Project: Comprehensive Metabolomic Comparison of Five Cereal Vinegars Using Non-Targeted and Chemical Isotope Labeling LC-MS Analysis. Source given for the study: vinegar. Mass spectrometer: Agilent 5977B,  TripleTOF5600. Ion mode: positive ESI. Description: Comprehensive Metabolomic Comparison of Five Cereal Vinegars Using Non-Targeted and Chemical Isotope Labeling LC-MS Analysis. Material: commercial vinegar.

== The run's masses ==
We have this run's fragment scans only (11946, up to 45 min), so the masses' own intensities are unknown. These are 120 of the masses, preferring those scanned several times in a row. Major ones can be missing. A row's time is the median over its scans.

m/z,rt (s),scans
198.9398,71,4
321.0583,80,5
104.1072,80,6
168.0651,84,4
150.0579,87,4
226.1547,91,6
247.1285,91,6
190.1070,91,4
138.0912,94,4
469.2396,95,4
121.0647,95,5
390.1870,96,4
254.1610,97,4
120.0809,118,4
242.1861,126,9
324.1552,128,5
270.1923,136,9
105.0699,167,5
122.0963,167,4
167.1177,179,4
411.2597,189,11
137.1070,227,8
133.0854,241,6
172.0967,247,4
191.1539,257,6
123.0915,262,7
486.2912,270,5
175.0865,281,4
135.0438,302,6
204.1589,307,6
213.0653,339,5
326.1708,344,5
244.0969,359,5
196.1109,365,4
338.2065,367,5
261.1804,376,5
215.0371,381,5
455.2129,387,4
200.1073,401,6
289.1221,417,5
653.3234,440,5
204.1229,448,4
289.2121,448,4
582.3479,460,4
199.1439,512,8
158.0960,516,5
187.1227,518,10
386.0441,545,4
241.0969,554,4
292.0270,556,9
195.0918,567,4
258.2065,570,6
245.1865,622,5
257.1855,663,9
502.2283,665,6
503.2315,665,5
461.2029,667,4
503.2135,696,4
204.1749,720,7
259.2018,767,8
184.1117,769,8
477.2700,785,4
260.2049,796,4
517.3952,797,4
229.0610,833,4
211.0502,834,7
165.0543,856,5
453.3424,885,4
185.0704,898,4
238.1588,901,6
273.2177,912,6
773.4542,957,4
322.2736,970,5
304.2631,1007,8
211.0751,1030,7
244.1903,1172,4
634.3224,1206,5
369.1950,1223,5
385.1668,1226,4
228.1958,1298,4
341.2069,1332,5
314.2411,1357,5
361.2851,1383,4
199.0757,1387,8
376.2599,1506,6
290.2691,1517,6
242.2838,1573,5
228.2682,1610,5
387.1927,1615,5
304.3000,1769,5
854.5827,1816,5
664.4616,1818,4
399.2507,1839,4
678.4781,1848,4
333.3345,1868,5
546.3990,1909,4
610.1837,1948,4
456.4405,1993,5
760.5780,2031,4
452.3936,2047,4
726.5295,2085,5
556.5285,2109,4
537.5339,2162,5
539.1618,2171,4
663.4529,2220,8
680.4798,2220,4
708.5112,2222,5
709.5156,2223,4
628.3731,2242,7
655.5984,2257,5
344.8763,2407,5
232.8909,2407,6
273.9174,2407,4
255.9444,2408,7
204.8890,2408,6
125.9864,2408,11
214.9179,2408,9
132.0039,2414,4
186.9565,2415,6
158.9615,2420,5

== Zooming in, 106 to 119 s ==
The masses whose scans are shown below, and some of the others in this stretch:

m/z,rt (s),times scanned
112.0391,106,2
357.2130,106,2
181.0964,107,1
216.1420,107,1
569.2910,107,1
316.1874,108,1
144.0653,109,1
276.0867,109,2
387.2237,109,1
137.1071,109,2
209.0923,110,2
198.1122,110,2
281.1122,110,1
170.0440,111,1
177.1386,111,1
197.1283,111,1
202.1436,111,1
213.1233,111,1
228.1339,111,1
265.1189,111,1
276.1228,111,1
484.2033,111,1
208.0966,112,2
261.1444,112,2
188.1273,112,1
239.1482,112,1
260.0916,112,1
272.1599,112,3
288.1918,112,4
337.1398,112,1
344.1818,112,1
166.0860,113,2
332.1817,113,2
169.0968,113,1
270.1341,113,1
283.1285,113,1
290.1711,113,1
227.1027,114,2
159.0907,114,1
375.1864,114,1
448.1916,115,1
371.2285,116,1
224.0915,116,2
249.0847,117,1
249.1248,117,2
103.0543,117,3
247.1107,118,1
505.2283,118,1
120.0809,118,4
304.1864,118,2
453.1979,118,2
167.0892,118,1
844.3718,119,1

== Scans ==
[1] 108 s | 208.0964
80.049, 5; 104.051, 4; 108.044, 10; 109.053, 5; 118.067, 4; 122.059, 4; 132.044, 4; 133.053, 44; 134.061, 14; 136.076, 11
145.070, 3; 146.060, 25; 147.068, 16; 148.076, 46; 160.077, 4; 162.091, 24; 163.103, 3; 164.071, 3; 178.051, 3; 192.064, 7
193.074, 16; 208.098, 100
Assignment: C11H14NO3+; most likely C11H13NO3 as [M+H]+. No structure assigned.
Annotated peaks:
80.049: C5H6N+
108.044: C6H6NO+
109.053: C6H7NO+•
132.044: C8H6NO+ (C3H8O2 lost)
133.053: C8H7NO+•
134.061: C8H8NO+ (C3H6O2 lost)
136.076: C8H10NO+ (C3H4O2 lost)
146.060: C9H8NO+ (C2H6O2 lost)
147.068: C9H9NO+•
148.076: C9H10NO+ (C2H4O2 lost)
160.077: C10H10NO+ (CH4O2 lost)
162.091: C10H12NO+ (CH2O2 lost)
164.071: C9H10NO2+ (C2H4O lost)
178.051: C9H8NO3+ (C2H6 lost)
193.074: C10H11NO3+•
208.098: precursor

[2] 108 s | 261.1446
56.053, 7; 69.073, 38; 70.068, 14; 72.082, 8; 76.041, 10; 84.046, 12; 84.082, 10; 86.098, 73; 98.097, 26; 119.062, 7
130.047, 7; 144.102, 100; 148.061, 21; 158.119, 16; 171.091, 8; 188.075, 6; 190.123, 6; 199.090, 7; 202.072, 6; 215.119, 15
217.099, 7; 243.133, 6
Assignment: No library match. Formula: undetermined. Low-mass fragments fit 158.119 C8H16NO2+, 98.097 C6H12N+.

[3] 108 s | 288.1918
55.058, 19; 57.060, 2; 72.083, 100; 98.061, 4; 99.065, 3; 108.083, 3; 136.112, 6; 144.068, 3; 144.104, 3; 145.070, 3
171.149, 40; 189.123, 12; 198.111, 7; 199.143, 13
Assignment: Composition C13H26N3O4+; not identified further. This scan alone may not settle the call. Much of the strong signal is not assigned to this ion.

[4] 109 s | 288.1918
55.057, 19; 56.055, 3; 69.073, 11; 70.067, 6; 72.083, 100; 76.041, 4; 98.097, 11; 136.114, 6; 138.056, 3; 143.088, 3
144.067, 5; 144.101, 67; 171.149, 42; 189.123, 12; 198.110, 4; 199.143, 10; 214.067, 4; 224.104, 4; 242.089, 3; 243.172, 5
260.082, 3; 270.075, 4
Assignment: Ion formula probably C13H26N3O4+.
Annotated peaks:
98.097: C6H12N+
144.067: C6H10NO3+
144.101: C7H14NO2+
171.149: C9H19N2O+
189.123: C8H17N2O3+ (C5H9NO lost)
199.143: C10H19N2O2+ (C3H7NO2 lost)
243.172: C12H23N2O3+ (CH3NO lost)
Chance of each structure for C13H25N3O4 [M+H]+:
Val-Val-Ala, CC(NC(=O)C(NC(=O)C(N)C(C)C)C(C)C)C(=O)O (13%)
Val-Ala-Val, CC(NC(=O)C(N)C(C)C)C(=O)NC(C(=O)O)C(C)C (8%)
other (79%)

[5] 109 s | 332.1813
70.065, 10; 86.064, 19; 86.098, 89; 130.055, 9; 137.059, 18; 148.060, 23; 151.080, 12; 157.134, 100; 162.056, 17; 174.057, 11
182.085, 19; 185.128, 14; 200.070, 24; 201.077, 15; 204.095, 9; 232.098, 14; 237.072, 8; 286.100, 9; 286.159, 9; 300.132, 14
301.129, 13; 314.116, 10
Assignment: Ion formula probably C14H26N3O6+.
Annotated peaks:
70.065: C4H8N+
137.059: C8H9O2+
148.060: C5H10NO4+
157.134: C8H17N2O+
162.056: C9H8NO2+
174.057: C10H8NO2+
182.085: C12H10N2+•
200.070: C12H10NO2+
201.077: C9H13O5+
232.098: C13H14NO3+
300.132: C13H20N2O6+•
Chance of each structure for C14H25N3O6 [M+H]+:
Ile-Ala-Glu, CCC(C)C(N)C(=O)NC(C)C(=O)NC(CCC(=O)O)C(=O)O (9%)
Ala-Ile-Glu, CCC(C)C(NC(=O)C(C)N)C(=O)NC(CCC(=O)O)C(=O)O (7%)
other (84%)

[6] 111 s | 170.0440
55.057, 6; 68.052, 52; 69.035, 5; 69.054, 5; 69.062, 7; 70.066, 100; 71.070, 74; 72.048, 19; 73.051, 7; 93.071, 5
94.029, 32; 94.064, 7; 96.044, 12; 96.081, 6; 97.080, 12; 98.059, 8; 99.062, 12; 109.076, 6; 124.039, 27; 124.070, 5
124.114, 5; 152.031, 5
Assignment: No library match. Formula: undetermined. Mass differences fit CH2O2 to 124.039, C2H2O3 to 96.044. Low-mass fragments fit 94.029 C5H4NO+, 70.066 C4H8N+. Commonly read as 70.066 (proline immonium), though other structures fit.

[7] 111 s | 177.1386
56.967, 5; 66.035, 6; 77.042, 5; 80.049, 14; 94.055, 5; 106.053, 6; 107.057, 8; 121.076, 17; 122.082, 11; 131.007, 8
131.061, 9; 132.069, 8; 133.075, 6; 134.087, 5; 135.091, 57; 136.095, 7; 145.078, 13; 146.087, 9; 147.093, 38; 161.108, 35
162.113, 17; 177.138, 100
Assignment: Ion formula probably C11H17N2+. The call may need more than this one scan.

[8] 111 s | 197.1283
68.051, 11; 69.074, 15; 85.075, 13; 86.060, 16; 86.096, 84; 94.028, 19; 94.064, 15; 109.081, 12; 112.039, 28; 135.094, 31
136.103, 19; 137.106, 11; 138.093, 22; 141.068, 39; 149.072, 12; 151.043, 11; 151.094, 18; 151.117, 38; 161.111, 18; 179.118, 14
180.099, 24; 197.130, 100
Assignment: Composition C10H17N2O2+; not identified further. This scan alone may not settle the call.

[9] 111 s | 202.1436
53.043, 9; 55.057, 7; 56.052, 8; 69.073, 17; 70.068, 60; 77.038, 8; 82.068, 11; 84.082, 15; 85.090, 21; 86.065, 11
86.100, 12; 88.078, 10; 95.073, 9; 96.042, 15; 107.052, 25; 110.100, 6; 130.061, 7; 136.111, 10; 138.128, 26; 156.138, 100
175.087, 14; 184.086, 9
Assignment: C10H20NO3+; most likely C10H19NO3 as [M+H]+. No structure assigned. Much of the strong signal is not assigned to this ion.

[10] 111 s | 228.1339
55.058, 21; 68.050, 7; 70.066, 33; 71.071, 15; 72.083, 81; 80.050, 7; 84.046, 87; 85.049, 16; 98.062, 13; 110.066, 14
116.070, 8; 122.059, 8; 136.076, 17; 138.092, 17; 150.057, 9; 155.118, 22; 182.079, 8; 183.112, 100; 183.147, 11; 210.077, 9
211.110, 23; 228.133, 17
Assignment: C10H18N3O3+; most likely C10H17N3O3 as [M+H]+. No structure assigned. Likely class: Carboxylic acids and derivatives. This scan alone may not settle the call.
Annotated peaks:
68.050: C4H6N+
70.066: C4H8N+
80.050: C5H6N+
84.046: C4H6NO+
116.070: C5H10NO2+
136.076: C8H10NO+ (C2H8N2O2 lost)
138.092: C8H12NO+ (C2H6N2O2 lost)
155.118: C8H15N2O+ (C2H3NO2 lost)
183.112: C9H15N2O2+ (CH3NO lost)
228.133: precursor
Chance of each structure for C10H17N3O3 [M+H]+:
CC(C)C1NC(=O)C(CCC(N)=O)NC1=O (in silico) (17%)
other (83%)

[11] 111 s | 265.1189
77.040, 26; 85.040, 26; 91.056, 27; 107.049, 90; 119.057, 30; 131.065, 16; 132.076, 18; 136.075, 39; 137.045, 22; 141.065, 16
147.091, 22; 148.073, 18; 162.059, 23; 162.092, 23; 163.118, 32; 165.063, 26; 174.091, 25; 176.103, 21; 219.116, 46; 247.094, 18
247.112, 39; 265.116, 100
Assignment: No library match. Formula: undetermined. Mass differences fit CH2O2 to 219.116. Low-mass fragments fit 85.040 C3H5N2O+, 77.040 C6H5+.

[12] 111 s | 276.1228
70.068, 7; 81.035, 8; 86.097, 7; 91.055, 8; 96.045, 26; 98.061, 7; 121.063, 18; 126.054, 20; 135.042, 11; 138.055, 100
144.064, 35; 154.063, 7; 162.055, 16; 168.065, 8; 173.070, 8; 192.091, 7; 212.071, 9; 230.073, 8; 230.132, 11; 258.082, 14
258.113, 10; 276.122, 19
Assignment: Ion formula probably C15H18NO4+.
Annotated peaks:
86.097: C5H12N+
91.055: C7H7+
96.045: C5H6NO+
98.061: C5H8NO+
138.055: C7H8NO2+
162.055: C9H8NO2+
168.065: C8H10NO3+
212.071: C13H10NO2+
258.113: C15H16NO3+ (H2O lost)
276.122: precursor

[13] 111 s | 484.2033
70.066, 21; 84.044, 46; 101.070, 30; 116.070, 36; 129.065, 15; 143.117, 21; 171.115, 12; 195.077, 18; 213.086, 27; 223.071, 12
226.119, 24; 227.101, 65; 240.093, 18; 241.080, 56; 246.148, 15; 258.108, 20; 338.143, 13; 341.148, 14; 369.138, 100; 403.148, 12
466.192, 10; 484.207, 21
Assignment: C20H30N5O9+; most likely C20H29N5O9 as [M+H]+. No structure assigned.
Annotated peaks:
101.070: C4H9N2O+
116.070: C5H10NO2+
143.117: C7H15N2O+
195.077: C9H11N2O3+
223.071: C10H11N2O4+
226.119: C10H16N3O3+
240.093: C5H14N5O6+
258.108: C10H16N3O5+
403.148: C15H23N4O9+ (C5H7N lost)
466.192: C20H28N5O8+ (H2O lost)
484.207: precursor

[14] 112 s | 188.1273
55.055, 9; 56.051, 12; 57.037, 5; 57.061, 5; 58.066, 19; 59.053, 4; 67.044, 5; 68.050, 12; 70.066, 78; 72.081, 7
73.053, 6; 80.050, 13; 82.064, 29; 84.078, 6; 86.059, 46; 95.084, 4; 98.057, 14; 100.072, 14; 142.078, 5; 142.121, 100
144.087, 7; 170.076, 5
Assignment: C9H18NO3+; most likely C9H17NO3 as [M+H]+. No structure assigned.

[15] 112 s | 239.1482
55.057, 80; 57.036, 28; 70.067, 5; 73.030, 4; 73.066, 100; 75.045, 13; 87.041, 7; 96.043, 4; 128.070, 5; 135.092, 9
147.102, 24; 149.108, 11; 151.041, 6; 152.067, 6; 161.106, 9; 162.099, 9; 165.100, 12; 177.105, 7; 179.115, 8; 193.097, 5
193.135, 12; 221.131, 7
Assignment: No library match. Formula: undetermined. Low-mass fragments fit 75.045 C3H7O2+, 73.066 C4H9O+.

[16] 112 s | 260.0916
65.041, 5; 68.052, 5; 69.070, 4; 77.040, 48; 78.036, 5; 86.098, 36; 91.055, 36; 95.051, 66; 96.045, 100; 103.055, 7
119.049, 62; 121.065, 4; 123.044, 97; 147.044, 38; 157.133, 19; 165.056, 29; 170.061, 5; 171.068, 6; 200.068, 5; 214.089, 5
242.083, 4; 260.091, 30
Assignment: C14H14NO4+; most likely C14H14NO4 as [M]+. No structure assigned.
Annotated peaks:
91.055: C7H7+
96.045: C5H6NO+
103.055: C8H7+
119.049: C8H7O+
121.065: C8H9O+
123.044: C7H7O2+
147.044: C9H7O2+
165.056: C9H9O3+ (C5H5NO lost)
170.061: C11H8NO+ (C3H6O3 lost)
242.083: C14H12NO3+ (H2O lost)
260.091: precursor
Chance of each structure for C14H14NO4 [M]+:
O=C(O)C(Cc1ccc(O)cc1)[n+]1cccc(O)c1 (in silico) (22%)
other (78%)

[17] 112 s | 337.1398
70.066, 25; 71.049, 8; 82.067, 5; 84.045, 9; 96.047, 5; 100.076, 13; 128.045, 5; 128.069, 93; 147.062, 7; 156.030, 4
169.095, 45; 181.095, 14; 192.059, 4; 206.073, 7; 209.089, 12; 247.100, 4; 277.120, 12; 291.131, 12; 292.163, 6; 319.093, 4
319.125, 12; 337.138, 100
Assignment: Ion formula probably C16H21N2O6+. The call may need more than this one scan.

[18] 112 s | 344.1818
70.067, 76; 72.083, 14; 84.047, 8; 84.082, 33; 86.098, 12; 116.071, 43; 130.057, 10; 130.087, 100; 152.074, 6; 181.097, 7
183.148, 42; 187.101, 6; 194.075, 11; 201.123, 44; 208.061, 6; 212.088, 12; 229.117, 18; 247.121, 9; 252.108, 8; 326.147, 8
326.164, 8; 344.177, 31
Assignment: Ion formula probably C15H26N3O6+.
Annotated peaks:
116.071: C5H10NO2+
130.087: C6H12NO2+
181.097: C9H13N2O2+
201.123: C9H17N2O3+
212.088: C5H14N3O6+
229.117: C10H17N2O4+

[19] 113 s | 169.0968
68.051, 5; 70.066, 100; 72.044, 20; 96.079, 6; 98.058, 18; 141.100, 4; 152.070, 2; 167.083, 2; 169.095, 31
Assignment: Ion formula probably C8H13N2O2+. The call may need more than this one scan.
Annotated peaks:
70.066: C4H8N+ (C4H5NO2 lost)
72.044: C3H6NO+ (C5H7NO lost)
Chance of each structure for C8H12N2O2 [M+H]+:
Cyclo(-Ala-Pro), CC1N=C(O)C2CCCN2C1=O (19%)
CN1CC(=O)N2CCCC2C1=O (3%)
other (78%)

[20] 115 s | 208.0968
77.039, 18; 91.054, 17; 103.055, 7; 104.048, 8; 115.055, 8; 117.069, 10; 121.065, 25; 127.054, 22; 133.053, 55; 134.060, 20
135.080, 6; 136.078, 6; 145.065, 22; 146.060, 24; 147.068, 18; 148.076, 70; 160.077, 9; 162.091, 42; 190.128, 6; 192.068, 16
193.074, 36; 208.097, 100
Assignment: C11H14NO3+; most likely C11H13NO3 as [M+H]+. No structure assigned.
Annotated peaks:
77.039: C6H5+
91.054: C7H7+
103.055: C8H7+
115.055: C9H7+ (C2H7NO3 lost)
121.065: C8H9O+ (C3H5NO2 lost)
127.054: C10H7+
133.053: C8H7NO+•
134.060: C8H8NO+ (C3H6O2 lost)
145.065: C10H9O+ (CH5NO2 lost)
146.060: C9H8NO+ (C2H6O2 lost)
147.068: C9H9NO+•
148.076: C9H10NO+ (C2H4O2 lost)
162.091: C10H12NO+ (CH2O2 lost)
193.074: C10H11NO3+•
208.097: precursor

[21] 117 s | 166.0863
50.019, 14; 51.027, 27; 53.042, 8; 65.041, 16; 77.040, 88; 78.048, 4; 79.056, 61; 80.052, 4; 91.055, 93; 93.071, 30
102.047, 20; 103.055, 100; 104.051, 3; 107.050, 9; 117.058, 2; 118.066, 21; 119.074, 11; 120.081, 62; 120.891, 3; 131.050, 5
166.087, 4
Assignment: Putatively Phenylalanine (C9H11NO2, [M+H]+): NC(Cc1ccccc1)C(=O)O. Class: Organic acids and derivatives > Carboxylic acids and derivatives.
Annotated peaks:
91.055: C7H7+ benzyl/tropylium
93.071: C7H9+ (piece *Cc1ccccc1)
102.047: C8H6+•
103.055: C8H7+ (CH5NO2 lost)
118.066: C8H8N+ (CH4O2 lost)
119.074: C8H9N+•
120.081: C8H10N+ phenylalanine immonium
166.087: precursor

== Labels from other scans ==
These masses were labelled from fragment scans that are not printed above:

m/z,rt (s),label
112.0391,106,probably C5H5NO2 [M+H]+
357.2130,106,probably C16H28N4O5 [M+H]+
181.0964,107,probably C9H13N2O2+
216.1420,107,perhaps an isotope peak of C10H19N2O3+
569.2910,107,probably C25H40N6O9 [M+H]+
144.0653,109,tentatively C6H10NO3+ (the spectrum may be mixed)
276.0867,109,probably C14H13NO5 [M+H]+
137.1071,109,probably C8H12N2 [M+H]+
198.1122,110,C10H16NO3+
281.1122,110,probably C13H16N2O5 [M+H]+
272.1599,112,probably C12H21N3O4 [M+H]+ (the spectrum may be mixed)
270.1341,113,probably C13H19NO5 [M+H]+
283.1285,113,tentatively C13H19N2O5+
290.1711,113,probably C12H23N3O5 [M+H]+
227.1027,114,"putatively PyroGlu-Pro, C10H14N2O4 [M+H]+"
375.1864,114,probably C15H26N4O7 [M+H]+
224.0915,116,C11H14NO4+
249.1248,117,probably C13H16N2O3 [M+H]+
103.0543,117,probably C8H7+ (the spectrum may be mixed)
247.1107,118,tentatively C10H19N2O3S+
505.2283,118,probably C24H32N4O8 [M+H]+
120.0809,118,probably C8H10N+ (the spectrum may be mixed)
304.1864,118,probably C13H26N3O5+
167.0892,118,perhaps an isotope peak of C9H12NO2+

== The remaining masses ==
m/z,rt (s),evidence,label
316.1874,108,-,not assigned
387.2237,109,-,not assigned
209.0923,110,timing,probably [M+H-H2O]+ of the molecule that gives 227.1027 (putatively PyroGlu-Pro)
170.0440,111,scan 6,not assigned
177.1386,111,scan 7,tentatively C11H17N2+
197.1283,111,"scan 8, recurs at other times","probably C10H17N2O2+ (perhaps background, or a peak's tail)"
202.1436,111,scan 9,probably C10H19NO3 [M+H]+ (the spectrum may be mixed)
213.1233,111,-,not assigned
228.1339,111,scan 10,probably C10H17N3O3 [M+H]+
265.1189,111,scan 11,not assigned
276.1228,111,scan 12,tentatively C15H18NO4+
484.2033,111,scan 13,probably C20H29N5O9 [M+H]+
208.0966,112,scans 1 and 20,probably C11H13NO3 [M+H]+
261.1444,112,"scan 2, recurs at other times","not assigned (perhaps background, or a peak's tail)"
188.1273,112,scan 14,probably C9H17NO3 [M+H]+
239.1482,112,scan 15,not assigned
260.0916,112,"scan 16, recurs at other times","probably C14H14NO4 [M]+ (perhaps background, or a peak's tail)"
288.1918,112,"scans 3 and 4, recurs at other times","probably C13H26N3O4+ (the spectrum may be mixed) (perhaps background, or a peak's tail)"
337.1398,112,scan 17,tentatively C16H21N2O6+
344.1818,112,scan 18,tentatively C15H26N3O6+
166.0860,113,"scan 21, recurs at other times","putatively Phenylalanine, C9H11NO2 [M+H]+ (perhaps background, or a peak's tail)"
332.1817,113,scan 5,tentatively C14H26N3O6+
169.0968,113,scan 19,tentatively C8H13N2O2+
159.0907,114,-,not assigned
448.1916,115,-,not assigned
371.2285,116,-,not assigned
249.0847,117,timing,probably [M+Na]+ of the molecule that gives 227.1027 (putatively PyroGlu-Pro)
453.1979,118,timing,probably [2M+H]+ of the molecule that gives 227.1027 (putatively PyroGlu-Pro)
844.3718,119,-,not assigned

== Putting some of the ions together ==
- At 114 s, 4 masses probably come from one molecule, putatively PyroGlu-Pro (C10H14N2O4): 227.1027 [M+H]+, 249.0847 [M+Na]+, 209.0923 [M+H-H2O]+ and 453.1979 [2M+H]+.